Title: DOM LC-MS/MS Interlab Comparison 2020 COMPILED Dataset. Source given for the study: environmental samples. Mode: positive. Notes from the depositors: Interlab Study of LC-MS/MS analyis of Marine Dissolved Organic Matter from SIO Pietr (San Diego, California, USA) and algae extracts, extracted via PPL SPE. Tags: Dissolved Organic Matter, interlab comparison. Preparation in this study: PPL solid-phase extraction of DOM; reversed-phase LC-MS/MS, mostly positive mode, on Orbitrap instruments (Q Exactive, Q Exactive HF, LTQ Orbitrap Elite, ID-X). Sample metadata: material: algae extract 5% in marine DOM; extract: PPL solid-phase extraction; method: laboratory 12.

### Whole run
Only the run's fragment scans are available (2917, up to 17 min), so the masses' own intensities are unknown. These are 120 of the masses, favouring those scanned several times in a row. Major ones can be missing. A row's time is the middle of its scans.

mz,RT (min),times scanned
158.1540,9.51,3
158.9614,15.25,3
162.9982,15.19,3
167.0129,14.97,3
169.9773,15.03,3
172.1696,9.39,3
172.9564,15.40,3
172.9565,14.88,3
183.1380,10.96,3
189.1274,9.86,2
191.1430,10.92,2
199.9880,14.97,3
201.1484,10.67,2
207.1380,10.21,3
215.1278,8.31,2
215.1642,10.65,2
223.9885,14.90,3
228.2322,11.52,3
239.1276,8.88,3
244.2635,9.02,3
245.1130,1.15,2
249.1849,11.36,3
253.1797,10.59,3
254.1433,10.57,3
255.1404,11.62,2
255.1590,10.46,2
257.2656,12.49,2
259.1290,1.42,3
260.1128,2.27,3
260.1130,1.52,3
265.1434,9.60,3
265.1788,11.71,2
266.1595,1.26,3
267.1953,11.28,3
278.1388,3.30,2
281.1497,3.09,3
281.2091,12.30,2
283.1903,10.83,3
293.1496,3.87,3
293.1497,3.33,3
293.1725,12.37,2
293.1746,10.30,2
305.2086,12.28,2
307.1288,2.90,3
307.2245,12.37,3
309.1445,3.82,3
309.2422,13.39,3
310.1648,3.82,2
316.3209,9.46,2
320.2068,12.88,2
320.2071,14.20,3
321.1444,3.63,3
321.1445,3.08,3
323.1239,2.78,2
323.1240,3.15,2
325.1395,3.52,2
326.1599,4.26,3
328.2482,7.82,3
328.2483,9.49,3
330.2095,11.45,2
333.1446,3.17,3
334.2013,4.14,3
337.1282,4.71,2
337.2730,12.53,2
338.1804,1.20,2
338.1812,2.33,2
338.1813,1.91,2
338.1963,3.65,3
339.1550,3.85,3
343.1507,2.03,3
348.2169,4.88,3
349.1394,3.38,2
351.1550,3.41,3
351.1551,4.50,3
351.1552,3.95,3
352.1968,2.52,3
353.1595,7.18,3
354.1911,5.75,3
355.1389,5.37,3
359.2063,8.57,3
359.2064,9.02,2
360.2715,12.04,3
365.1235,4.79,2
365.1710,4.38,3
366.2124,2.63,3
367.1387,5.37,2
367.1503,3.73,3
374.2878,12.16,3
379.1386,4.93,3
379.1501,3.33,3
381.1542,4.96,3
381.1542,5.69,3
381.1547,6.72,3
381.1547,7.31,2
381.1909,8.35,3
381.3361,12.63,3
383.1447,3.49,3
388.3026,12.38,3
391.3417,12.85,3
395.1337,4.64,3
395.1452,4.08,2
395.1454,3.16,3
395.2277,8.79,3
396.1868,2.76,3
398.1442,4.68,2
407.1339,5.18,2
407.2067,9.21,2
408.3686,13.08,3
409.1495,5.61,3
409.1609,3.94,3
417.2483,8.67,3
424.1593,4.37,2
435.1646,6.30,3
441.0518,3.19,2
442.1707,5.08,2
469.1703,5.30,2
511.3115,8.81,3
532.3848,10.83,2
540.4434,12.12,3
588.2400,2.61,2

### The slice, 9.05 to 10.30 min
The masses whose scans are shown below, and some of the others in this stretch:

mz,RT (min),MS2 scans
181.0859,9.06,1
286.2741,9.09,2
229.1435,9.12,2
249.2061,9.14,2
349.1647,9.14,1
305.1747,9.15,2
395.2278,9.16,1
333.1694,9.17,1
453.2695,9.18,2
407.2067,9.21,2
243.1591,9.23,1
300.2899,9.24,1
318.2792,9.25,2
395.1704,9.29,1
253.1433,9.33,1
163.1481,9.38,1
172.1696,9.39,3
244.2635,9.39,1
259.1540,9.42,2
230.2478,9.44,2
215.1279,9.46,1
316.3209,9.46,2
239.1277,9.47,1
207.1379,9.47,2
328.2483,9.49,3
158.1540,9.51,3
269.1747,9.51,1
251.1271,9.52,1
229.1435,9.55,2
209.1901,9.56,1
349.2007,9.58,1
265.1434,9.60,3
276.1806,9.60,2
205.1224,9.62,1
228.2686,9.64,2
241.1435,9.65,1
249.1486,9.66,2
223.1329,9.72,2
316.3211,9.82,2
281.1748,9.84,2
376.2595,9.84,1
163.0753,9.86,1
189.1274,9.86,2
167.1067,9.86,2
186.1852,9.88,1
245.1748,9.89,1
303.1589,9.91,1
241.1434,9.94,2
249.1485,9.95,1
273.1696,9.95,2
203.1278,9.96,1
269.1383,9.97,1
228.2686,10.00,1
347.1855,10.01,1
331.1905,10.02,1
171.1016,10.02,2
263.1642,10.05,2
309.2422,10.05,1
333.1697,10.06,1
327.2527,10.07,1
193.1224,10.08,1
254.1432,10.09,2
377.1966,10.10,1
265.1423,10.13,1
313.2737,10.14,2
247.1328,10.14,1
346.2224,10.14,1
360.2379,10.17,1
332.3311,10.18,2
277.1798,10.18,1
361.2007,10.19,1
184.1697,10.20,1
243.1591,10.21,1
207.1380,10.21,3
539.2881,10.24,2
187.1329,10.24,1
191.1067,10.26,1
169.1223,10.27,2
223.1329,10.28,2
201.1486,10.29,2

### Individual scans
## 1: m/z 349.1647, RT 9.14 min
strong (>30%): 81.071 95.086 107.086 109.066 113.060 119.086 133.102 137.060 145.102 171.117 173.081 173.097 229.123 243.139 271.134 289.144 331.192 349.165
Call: Ion C19H25O6+, likely [M+H]+ of C19H24O6; structure open.
Peak formulas, by exact mass:
  81.071 C6H9+
  95.086 C7H11+
  107.086 C8H11+
  109.066 C7H9O+
  113.060 C6H9O2+
  119.086 C9H11+
  137.060 C8H9O2+
  171.117 C13H15+
  173.081 C8H13O4+
  173.097 C12H13O+
  229.123 C15H17O2+
  243.139 C16H19O2+
  271.134 C17H19O3+
  349.165 C19H25O6+ precursor

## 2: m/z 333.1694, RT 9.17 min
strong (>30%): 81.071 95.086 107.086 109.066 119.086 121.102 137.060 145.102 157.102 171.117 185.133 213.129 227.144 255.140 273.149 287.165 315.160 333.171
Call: The ion is C19H25O5+.
Peak formulas, by exact mass:
  81.071 C6H9+
  95.086 C7H11+
  107.086 C8H11+
  109.066 C7H9O+
  119.086 C9H11+
  137.060 C8H9O2+
  157.102 C12H13+
  171.117 C13H15+
  185.133 C14H17+
  213.129 C15H17O+
  227.144 C16H19O+
  255.140 C17H19O2+
  273.149 C17H21O3+
  333.171 C19H25O5+ precursor

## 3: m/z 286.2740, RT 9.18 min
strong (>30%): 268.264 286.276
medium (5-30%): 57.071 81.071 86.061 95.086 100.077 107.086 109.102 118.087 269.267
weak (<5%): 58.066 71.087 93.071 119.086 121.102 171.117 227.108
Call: Ion C17H36NO2+, likely [M+NH4]+ of C17H32O2; structure open.

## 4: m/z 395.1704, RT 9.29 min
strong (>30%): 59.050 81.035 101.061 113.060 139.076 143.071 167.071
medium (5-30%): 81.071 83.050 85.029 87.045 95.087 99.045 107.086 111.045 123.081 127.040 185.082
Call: Ion C20H27O8+, likely [M+H]+ of C20H26O8; structure open.
Peak formulas, by exact mass:
  59.050 C3H7O+
  81.035 C5H5O+
  81.071 C6H9+
  83.050 C5H7O+
  85.029 C4H5O2+
  87.045 C4H7O2+
  95.087 C7H11+
  99.045 C5H7O2+
  101.061 C5H9O2+
  107.086 C8H11+
  111.045 C6H7O2+
  113.060 C6H9O2+
  127.040 C6H7O3+
  139.076 C8H11O2+
  143.071 C7H11O3+
  167.071 C9H11O3+
  185.082 C9H13O4+

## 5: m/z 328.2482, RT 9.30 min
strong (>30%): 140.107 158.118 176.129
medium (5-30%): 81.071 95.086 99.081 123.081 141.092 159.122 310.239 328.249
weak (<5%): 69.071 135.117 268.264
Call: Likely CC(C)CC1NC(=O)CCCCCCCC(C)OC(=O)CC1O or a close isomer (C18H33NO4, [M+H]+).
Candidates for C18H33NO4 [M+H]+, with the chance of each:
  CC(C)CC1NC(=O)CCCCCCCC(C)OC(=O)CC1O 0.32
  other 0.68
Peak formulas, by exact mass:
  69.071 C5H9+
  81.071 C6H9+
  95.086 C7H11+
  99.081 C6H11O+
  135.117 C10H15+
  140.107 C8H14NO+
  141.092 C8H13O2+
  158.118 C8H16NO2+
  176.129 C8H18NO3+
  328.249 C18H34NO4+ precursor

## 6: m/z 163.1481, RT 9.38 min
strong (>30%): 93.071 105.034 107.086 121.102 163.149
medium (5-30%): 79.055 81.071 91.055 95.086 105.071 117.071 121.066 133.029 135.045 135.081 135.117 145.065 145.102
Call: The ion is C12H19+.
Peak formulas, by exact mass:
  79.055 C6H7+
  81.071 C6H9+
  91.055 C7H7+
  93.071 C7H9+
  95.086 C7H11+
  105.071 C8H9+
  107.086 C8H11+
  135.117 C10H15+
  163.149 C12H19+ precursor

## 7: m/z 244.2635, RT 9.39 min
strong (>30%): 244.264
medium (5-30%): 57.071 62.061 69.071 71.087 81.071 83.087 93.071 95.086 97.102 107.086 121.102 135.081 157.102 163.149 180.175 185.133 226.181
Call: Best ion formula, uncertain: C15H34NO+.

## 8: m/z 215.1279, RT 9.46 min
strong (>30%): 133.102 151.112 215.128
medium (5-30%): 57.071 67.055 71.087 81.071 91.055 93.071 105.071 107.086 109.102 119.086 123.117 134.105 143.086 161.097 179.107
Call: Tentatively the lipid FA 11:2;O2 (C11H18O4, [M+H]+).
Peak formulas, by exact mass:
  57.071 C4H9+
  67.055 C5H7+
  71.087 C5H11+
  81.071 C6H9+
  91.055 C7H7+
  93.071 C7H9+
  105.071 C8H9+
  107.086 C8H11+
  109.102 C8H13+
  119.086 C9H11+
  123.117 C9H15+
  143.086 C11H11+
  151.112 C10H15O+
  161.097 C11H13O+
  179.107 C11H15O2+
  215.128 C11H19O4+ precursor

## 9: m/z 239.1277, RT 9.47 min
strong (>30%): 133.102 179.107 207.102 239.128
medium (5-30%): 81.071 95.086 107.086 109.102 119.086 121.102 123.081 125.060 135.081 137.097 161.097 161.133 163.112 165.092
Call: Precursor loses CH4O to 207.102, C2H4O2 to 179.107, C5H8O4 to 107.086. Fragments with one fitting formula: 161.133 C12H17+, 125.060 C7H9O2+, 119.086 C9H11+, 109.102 C8H13+, 107.086 C8H11+, 95.086 C7H11+, 81.071 C6H9+.

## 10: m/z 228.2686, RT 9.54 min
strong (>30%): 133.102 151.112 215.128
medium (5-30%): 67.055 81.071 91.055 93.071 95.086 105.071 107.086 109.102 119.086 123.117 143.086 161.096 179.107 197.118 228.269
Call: Best ion formula, uncertain: C15H34N+. This spectrum alone may not be enough to confirm it. Much of the strong signal is not assigned to this ion.

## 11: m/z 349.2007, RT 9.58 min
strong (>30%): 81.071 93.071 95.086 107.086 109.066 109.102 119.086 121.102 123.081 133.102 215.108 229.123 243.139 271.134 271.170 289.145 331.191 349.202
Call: Ion C20H29O5+, likely [M+H]+ of C20H28O5; structure open.
Peak formulas, by exact mass:
  81.071 C6H9+
  93.071 C7H9+
  95.086 C7H11+
  107.086 C8H11+
  109.066 C7H9O+
  109.102 C8H13+
  119.086 C9H11+
  215.108 C14H15O2+
  229.123 C15H17O2+
  271.134 C17H19O3+
  289.145 C17H21O4+
  349.202 C20H29O5+ precursor

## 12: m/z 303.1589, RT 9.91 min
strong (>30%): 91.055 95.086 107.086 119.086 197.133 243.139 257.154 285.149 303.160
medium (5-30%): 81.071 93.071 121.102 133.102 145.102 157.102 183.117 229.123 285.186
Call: The ion is C18H23O4+.
Peak formulas, by exact mass:
  81.071 C6H9+
  91.055 C7H7+
  93.071 C7H9+
  95.086 C7H11+
  107.086 C8H11+
  119.086 C9H11+
  157.102 C12H13+
  183.117 C14H15+
  197.133 C15H17+
  229.123 C15H17O2+
  303.160 C18H23O4+ precursor

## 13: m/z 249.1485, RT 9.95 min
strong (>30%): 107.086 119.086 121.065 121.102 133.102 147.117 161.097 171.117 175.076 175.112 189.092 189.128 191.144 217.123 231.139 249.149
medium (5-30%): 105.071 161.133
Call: Ion C15H21O3+, likely [M+H]+ of C15H20O3; structure open.
Peak formulas, by exact mass:
  105.071 C8H9+
  107.086 C8H11+
  119.086 C9H11+
  121.065 C8H9O+
  147.117 C11H15+
  161.097 C11H13O+
  161.133 C12H17+
  171.117 C13H15+
  175.076 C11H11O2+
  175.112 C12H15O+
  189.092 C12H13O2+
  189.128 C13H17O+
  191.144 C13H19O+
  231.139 C15H19O2+
  249.149 C15H21O3+ precursor

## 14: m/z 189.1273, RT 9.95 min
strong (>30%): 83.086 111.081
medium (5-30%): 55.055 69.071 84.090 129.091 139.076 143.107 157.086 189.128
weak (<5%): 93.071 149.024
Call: Ion C13H17O+, likely [M+H]+ of C13H16O; structure open.
Peak formulas, by exact mass:
  55.055 C4H7+
  69.071 C5H9+
  83.086 C6H11+
  93.071 C7H9+
  111.081 C7H11O+
  189.128 C13H17O+ precursor

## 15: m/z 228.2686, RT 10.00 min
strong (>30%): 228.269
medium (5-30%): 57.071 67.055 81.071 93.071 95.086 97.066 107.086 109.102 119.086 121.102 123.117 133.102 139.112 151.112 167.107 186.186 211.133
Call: Best ion formula, uncertain: C15H34N+.

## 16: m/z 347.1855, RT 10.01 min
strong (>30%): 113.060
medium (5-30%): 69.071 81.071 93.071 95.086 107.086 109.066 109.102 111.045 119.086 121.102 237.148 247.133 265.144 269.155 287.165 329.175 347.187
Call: The ion is C20H27O5+.
Peak formulas, by exact mass:
  69.071 C5H9+
  81.071 C6H9+
  93.071 C7H9+
  95.086 C7H11+
  107.086 C8H11+
  109.066 C7H9O+
  109.102 C8H13+
  111.045 C6H7O2+
  113.060 C6H9O2+
  119.086 C9H11+
  287.165 C18H23O3+
  347.187 C20H27O5+ precursor

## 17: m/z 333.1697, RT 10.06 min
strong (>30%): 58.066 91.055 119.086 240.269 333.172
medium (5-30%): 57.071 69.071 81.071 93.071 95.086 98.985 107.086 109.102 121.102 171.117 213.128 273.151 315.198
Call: The ion is C19H25O5+.
Peak formulas, by exact mass:
  57.071 C4H9+
  69.071 C5H9+
  81.071 C6H9+
  91.055 C7H7+
  93.071 C7H9+
  95.086 C7H11+
  107.086 C8H11+
  109.102 C8H13+
  119.086 C9H11+
  171.117 C13H15+
  213.128 C15H17O+
  273.151 C17H21O3+
  333.172 C19H25O5+ precursor

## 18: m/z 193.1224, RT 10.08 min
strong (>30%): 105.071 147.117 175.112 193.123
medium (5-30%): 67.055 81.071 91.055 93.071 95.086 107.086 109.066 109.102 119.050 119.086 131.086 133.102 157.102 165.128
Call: The ion is C12H17O2+.
Peak formulas, by exact mass:
  67.055 C5H7+
  81.071 C6H9+
  91.055 C7H7+
  93.071 C7H9+
  95.086 C7H11+
  105.071 C8H9+
  107.086 C8H11+
  109.066 C7H9O+
  109.102 C8H13+
  119.050 C8H7O+
  119.086 C9H11+
  131.086 C10H11+
  147.117 C11H15+
  157.102 C12H13+
  165.128 C11H17O+
  175.112 C12H15O+
  193.123 C12H17O2+ precursor

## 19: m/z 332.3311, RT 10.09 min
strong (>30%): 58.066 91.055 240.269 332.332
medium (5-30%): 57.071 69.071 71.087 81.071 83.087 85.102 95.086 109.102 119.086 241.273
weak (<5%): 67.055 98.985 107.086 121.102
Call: Benzyl-dimethyl-tetradecylammonium, CCCCCCCCCCCCCC[N+](C)(C)Cc1ccccc1 or a close isomer (C23H42N, [M]+). Likely class: Benzene and substituted derivatives.
Peak formulas, by exact mass:
  57.071 C4H9+
  58.066 C3H8N+
  67.055 C5H7+
  69.071 C5H9+
  71.087 C5H11+
  81.071 C6H9+
  83.087 C6H11+
  85.102 C6H13+
  91.055 C7H7+
  95.086 C7H11+
  107.086 C8H11+
  109.102 C8H13+
  119.086 C9H11+
  332.332 C23H42N+ precursor

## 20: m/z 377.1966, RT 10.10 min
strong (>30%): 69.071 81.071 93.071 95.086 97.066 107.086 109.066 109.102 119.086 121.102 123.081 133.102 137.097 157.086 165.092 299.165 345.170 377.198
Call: The ion is C21H29O6+.
Peak formulas, by exact mass:
  69.071 C5H9+
  81.071 C6H9+
  93.071 C7H9+
  95.086 C7H11+
  97.066 C6H9O+
  107.086 C8H11+
  109.066 C7H9O+
  109.102 C8H13+
  119.086 C9H11+
  137.097 C9H13O+
  157.086 C8H13O3+
  165.092 C10H13O2+
  377.198 C21H29O6+ precursor

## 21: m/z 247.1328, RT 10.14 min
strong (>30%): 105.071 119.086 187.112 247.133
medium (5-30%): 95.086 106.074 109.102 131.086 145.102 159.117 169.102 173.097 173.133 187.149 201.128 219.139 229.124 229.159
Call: The ion is C15H19O3+.
Peak formulas, by exact mass:
  95.086 C7H11+
  105.071 C8H9+
  109.102 C8H13+
  119.086 C9H11+
  131.086 C10H11+
  159.117 C12H15+
  169.102 C13H13+
  173.097 C12H13O+
  173.133 C13H17+
  187.112 C13H15O+
  201.128 C14H17O+
  219.139 C14H19O2+
  229.124 C15H17O2+
  247.133 C15H19O3+ precursor

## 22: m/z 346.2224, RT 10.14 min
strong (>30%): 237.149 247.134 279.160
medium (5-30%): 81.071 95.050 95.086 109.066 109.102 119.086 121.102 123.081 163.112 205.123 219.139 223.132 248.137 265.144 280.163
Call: Ion C17H32NO6+, likely [M+NH4]+ of C17H28O6; structure open.

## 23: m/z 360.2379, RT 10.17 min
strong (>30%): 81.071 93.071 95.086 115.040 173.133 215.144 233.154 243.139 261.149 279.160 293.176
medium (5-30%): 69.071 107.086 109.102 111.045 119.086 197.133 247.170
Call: Ion C18H34NO6+, likely [M+NH4]+ of C18H30O6; structure open.
Peak formulas, by exact mass:
  69.071 C5H9+
  81.071 C6H9+
  93.071 C7H9+
  95.086 C7H11+
  107.086 C8H11+
  109.102 C8H13+
  111.045 C6H7O2+
  115.040 C5H7O3+
  119.086 C9H11+
  173.133 C13H17+
  197.133 C15H17+
  215.144 C15H19O+
  279.160 C16H23O4+
  293.176 C17H25O4+

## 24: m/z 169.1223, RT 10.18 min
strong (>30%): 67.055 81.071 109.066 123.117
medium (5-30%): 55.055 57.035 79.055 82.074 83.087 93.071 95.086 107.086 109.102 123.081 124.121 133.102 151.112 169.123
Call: The ion is C10H17O2+.
Peak formulas, by exact mass:
  55.055 C4H7+
  57.035 C3H5O+
  67.055 C5H7+
  79.055 C6H7+
  81.071 C6H9+
  83.087 C6H11+
  93.071 C7H9+
  95.086 C7H11+
  107.086 C8H11+
  109.066 C7H9O+
  109.102 C8H13+
  123.117 C9H15+
  151.112 C10H15O+
  169.123 C10H17O2+ precursor

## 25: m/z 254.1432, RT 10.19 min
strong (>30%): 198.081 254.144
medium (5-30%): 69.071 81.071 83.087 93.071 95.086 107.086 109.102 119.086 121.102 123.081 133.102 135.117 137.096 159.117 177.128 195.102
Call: C11H19N5S, seen as [M+H]+; assigned to Irgarol, CSc1nc(NC2CC2)nc(NC(C)(C)C)n1. Likely class: Triazines.
Candidates for C11H19N5S [M+H]+, with the chance of each:
  Irgarol, CSc1nc(NC2CC2)nc(NC(C)(C)C)n1 1.00
  other 0.00
Peak formulas, by exact mass:
  69.071 C5H9+
  81.071 C6H9+
  83.087 C6H11+
  93.071 C7H9+
  95.086 C7H11+
  107.086 C8H11+
  109.102 C8H13+
  177.128 C10H15N3+•
  198.081 C7H12N5S+ from *Nc1nc(NC2CC2)nc(SC)n1
  254.144 C11H20N5S+ precursor

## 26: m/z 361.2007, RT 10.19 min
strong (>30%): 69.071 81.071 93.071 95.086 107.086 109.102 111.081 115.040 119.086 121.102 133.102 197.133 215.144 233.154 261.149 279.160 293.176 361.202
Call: The ion is C21H29O5+.
Peak formulas, by exact mass:
  69.071 C5H9+
  81.071 C6H9+
  93.071 C7H9+
  95.086 C7H11+
  107.086 C8H11+
  109.102 C8H13+
  111.081 C7H11O+
  115.040 C5H7O3+
  119.086 C9H11+
  197.133 C15H17+
  215.144 C15H19O+
  233.154 C15H21O2+
  293.176 C17H25O4+
  361.202 C21H29O5+ precursor

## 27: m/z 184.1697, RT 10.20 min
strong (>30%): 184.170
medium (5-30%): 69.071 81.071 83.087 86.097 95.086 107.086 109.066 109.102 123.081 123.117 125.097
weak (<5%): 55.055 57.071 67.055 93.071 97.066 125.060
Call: The ion is C11H22NO+.
Peak formulas, by exact mass:
  55.055 C4H7+
  57.071 C4H9+
  67.055 C5H7+
  69.071 C5H9+
  81.071 C6H9+
  83.087 C6H11+
  86.097 C5H12N+
  93.071 C7H9+
  95.086 C7H11+
  97.066 C6H9O+
  107.086 C8H11+
  109.102 C8H13+
  123.117 C9H15+
  125.097 C8H13O+
  184.170 C11H22NO+ precursor

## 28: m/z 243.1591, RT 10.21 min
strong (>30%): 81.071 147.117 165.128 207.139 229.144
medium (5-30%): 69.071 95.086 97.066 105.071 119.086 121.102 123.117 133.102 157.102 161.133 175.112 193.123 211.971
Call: Tentatively the lipid FA 12:2;O2 methyl ester (C13H22O4, [M+H]+).
Peak formulas, by exact mass:
  69.071 C5H9+
  81.071 C6H9+
  95.086 C7H11+
  97.066 C6H9O+
  105.071 C8H9+
  119.086 C9H11+
  123.117 C9H15+
  147.117 C11H15+
  157.102 C12H13+
  161.133 C12H17+
  165.128 C11H17O+
  175.112 C12H15O+
  193.123 C12H17O2+
  207.139 C13H19O2+
  229.144 C12H21O4+

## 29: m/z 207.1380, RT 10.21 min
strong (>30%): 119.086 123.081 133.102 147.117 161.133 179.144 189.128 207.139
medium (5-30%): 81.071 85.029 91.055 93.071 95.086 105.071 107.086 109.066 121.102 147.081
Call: Comes out with scan 28, and together they fit one molecule, C13H22O4, as [M+H]+ there and [M+H-2H2O]+ here. That would make the ion C13H19O2+.
Peak formulas, by exact mass:
  81.071 C6H9+
  85.029 C4H5O2+
  91.055 C7H7+
  93.071 C7H9+
  95.086 C7H11+
  105.071 C8H9+
  107.086 C8H11+
  109.066 C7H9O+
  119.086 C9H11+
  147.081 C10H11O+
  147.117 C11H15+
  161.133 C12H17+
  179.144 C12H19O+
  189.128 C13H17O+
  207.139 C13H19O2+ precursor

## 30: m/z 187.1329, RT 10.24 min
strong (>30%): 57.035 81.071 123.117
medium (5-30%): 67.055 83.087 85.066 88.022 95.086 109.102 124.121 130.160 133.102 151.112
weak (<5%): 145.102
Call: Ion C10H19O3+, likely [M+H]+ of C10H18O3; structure open.
Peak formulas, by exact mass:
  57.035 C3H5O+
  67.055 C5H7+
  81.071 C6H9+
  83.087 C6H11+
  85.066 C5H9O+
  95.086 C7H11+
  109.102 C8H13+
  123.117 C9H15+
  151.112 C10H15O+

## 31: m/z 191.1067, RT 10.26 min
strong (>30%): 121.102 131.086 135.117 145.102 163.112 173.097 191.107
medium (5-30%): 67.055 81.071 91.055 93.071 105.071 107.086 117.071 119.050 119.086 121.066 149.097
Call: The ion is C12H15O2+.
Peak formulas, by exact mass:
  67.055 C5H7+
  81.071 C6H9+
  91.055 C7H7+
  93.071 C7H9+
  105.071 C8H9+
  107.086 C8H11+
  117.071 C9H9+
  119.050 C8H7O+
  119.086 C9H11+
  121.066 C8H9O+
  131.086 C10H11+
  135.117 C10H15+
  149.097 C10H13O+
  163.112 C11H15O+
  173.097 C12H13O+
  191.107 C12H15O2+ precursor

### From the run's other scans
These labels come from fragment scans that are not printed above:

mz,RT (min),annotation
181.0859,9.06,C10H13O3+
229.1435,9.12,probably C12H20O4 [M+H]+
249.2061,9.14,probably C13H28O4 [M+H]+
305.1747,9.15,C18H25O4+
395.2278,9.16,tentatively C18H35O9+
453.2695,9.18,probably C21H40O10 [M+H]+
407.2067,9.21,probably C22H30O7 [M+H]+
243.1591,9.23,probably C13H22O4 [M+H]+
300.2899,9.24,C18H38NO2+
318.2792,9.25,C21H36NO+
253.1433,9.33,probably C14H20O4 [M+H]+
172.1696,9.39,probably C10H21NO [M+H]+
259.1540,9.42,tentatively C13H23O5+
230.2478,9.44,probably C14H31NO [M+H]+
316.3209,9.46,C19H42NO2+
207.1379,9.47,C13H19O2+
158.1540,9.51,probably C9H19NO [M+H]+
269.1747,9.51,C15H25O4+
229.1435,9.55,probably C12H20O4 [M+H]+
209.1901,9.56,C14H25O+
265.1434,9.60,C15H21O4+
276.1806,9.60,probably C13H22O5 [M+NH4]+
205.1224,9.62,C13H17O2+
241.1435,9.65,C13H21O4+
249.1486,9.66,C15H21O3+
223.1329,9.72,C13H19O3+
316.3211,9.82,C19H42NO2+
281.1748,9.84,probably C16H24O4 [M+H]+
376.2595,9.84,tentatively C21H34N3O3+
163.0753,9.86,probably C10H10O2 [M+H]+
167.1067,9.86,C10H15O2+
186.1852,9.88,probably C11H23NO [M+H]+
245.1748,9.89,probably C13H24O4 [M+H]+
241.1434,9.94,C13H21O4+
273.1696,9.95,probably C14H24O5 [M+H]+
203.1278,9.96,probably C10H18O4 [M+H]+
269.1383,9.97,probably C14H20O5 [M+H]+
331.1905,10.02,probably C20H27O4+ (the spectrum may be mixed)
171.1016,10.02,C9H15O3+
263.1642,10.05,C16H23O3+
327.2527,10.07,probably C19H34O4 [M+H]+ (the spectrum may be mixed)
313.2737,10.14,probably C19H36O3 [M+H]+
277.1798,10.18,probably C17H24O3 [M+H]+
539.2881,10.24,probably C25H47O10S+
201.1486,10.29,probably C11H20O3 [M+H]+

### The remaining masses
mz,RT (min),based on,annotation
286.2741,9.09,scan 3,probably C17H32O2 [M+NH4]+
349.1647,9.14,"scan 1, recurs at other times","probably C19H24O6 [M+H]+ (perhaps background, or a peak's tail)"
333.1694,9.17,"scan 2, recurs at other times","C19H25O5+ (perhaps background, or a peak's tail)"
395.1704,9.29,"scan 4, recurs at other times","probably C20H26O8 [M+H]+ (perhaps background, or a peak's tail)"
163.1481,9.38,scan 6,C12H19+
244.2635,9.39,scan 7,tentatively C15H34NO+
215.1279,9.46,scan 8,"tentatively FA 11:2;O2, C11H18O4 [M+H]+"
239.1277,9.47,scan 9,unassigned
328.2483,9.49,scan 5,"likely CC(C)CC1NC(=O)CCCCCCCC(C)OC(=O)CC1O or an isomer, C18H33NO4 [M+H]+"
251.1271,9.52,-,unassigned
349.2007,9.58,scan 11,probably C20H28O5 [M+H]+
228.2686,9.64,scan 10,tentatively C15H34N+ (the spectrum may be mixed)
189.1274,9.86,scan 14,probably C13H16O [M+H]+
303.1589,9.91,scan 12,C18H23O4+
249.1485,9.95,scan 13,probably C15H20O3 [M+H]+
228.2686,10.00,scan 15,tentatively C15H34N+
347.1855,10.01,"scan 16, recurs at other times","C20H27O5+ (perhaps background, or a peak's tail)"
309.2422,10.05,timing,probably [M+H-H2O]+ of the molecule that gives 327.2527 (C19H34O4)
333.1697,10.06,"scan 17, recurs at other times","C19H25O5+ (perhaps background, or a peak's tail)"
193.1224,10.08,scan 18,C12H17O2+
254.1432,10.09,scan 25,"Irgarol, C11H19N5S [M+H]+"
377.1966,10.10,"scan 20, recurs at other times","C21H29O6+ (perhaps background, or a peak's tail)"
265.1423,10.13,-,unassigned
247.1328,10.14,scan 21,C15H19O3+
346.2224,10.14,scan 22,probably C17H28O6 [M+NH4]+
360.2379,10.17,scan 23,probably C18H30O6 [M+NH4]+
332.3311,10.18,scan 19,"Benzyl-dimethyl-tetradecylammonium or an isomer, C23H42N [M]+, usually a lab contaminant"
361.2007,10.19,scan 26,C21H29O5+
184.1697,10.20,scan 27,C11H22NO+
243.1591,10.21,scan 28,"tentatively FA 12:2;O2 methyl ester, C13H22O4 [M+H]+"
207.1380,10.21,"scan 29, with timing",probably [M+H-2H2O]+ of the molecule that gives 243.1591 (tentatively FA 12:2;O2 methyl ester)
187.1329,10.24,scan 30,probably C10H18O3 [M+H]+
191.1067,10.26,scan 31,C12H15O2+
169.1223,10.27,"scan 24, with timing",probably [M+H-H2O]+ of the molecule that gives 187.1329 (C10H18O3)
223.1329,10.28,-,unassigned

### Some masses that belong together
- At 10.07 min, 2 masses probably come from one molecule, C19H34O4: 327.2527 [M+H]+ and 309.2422 [M+H-H2O]+.
- At 10.21 min, 2 masses probably come from one molecule, tentatively FA 12:2;O2 methyl ester (C13H22O4): 243.1591 [M+H]+ and 207.1380 [M+H-2H2O]+.
- At 10.24 min, 2 masses probably come from one molecule, C10H18O3: 187.1329 [M+H]+ and 169.1223 [M+H-H2O]+.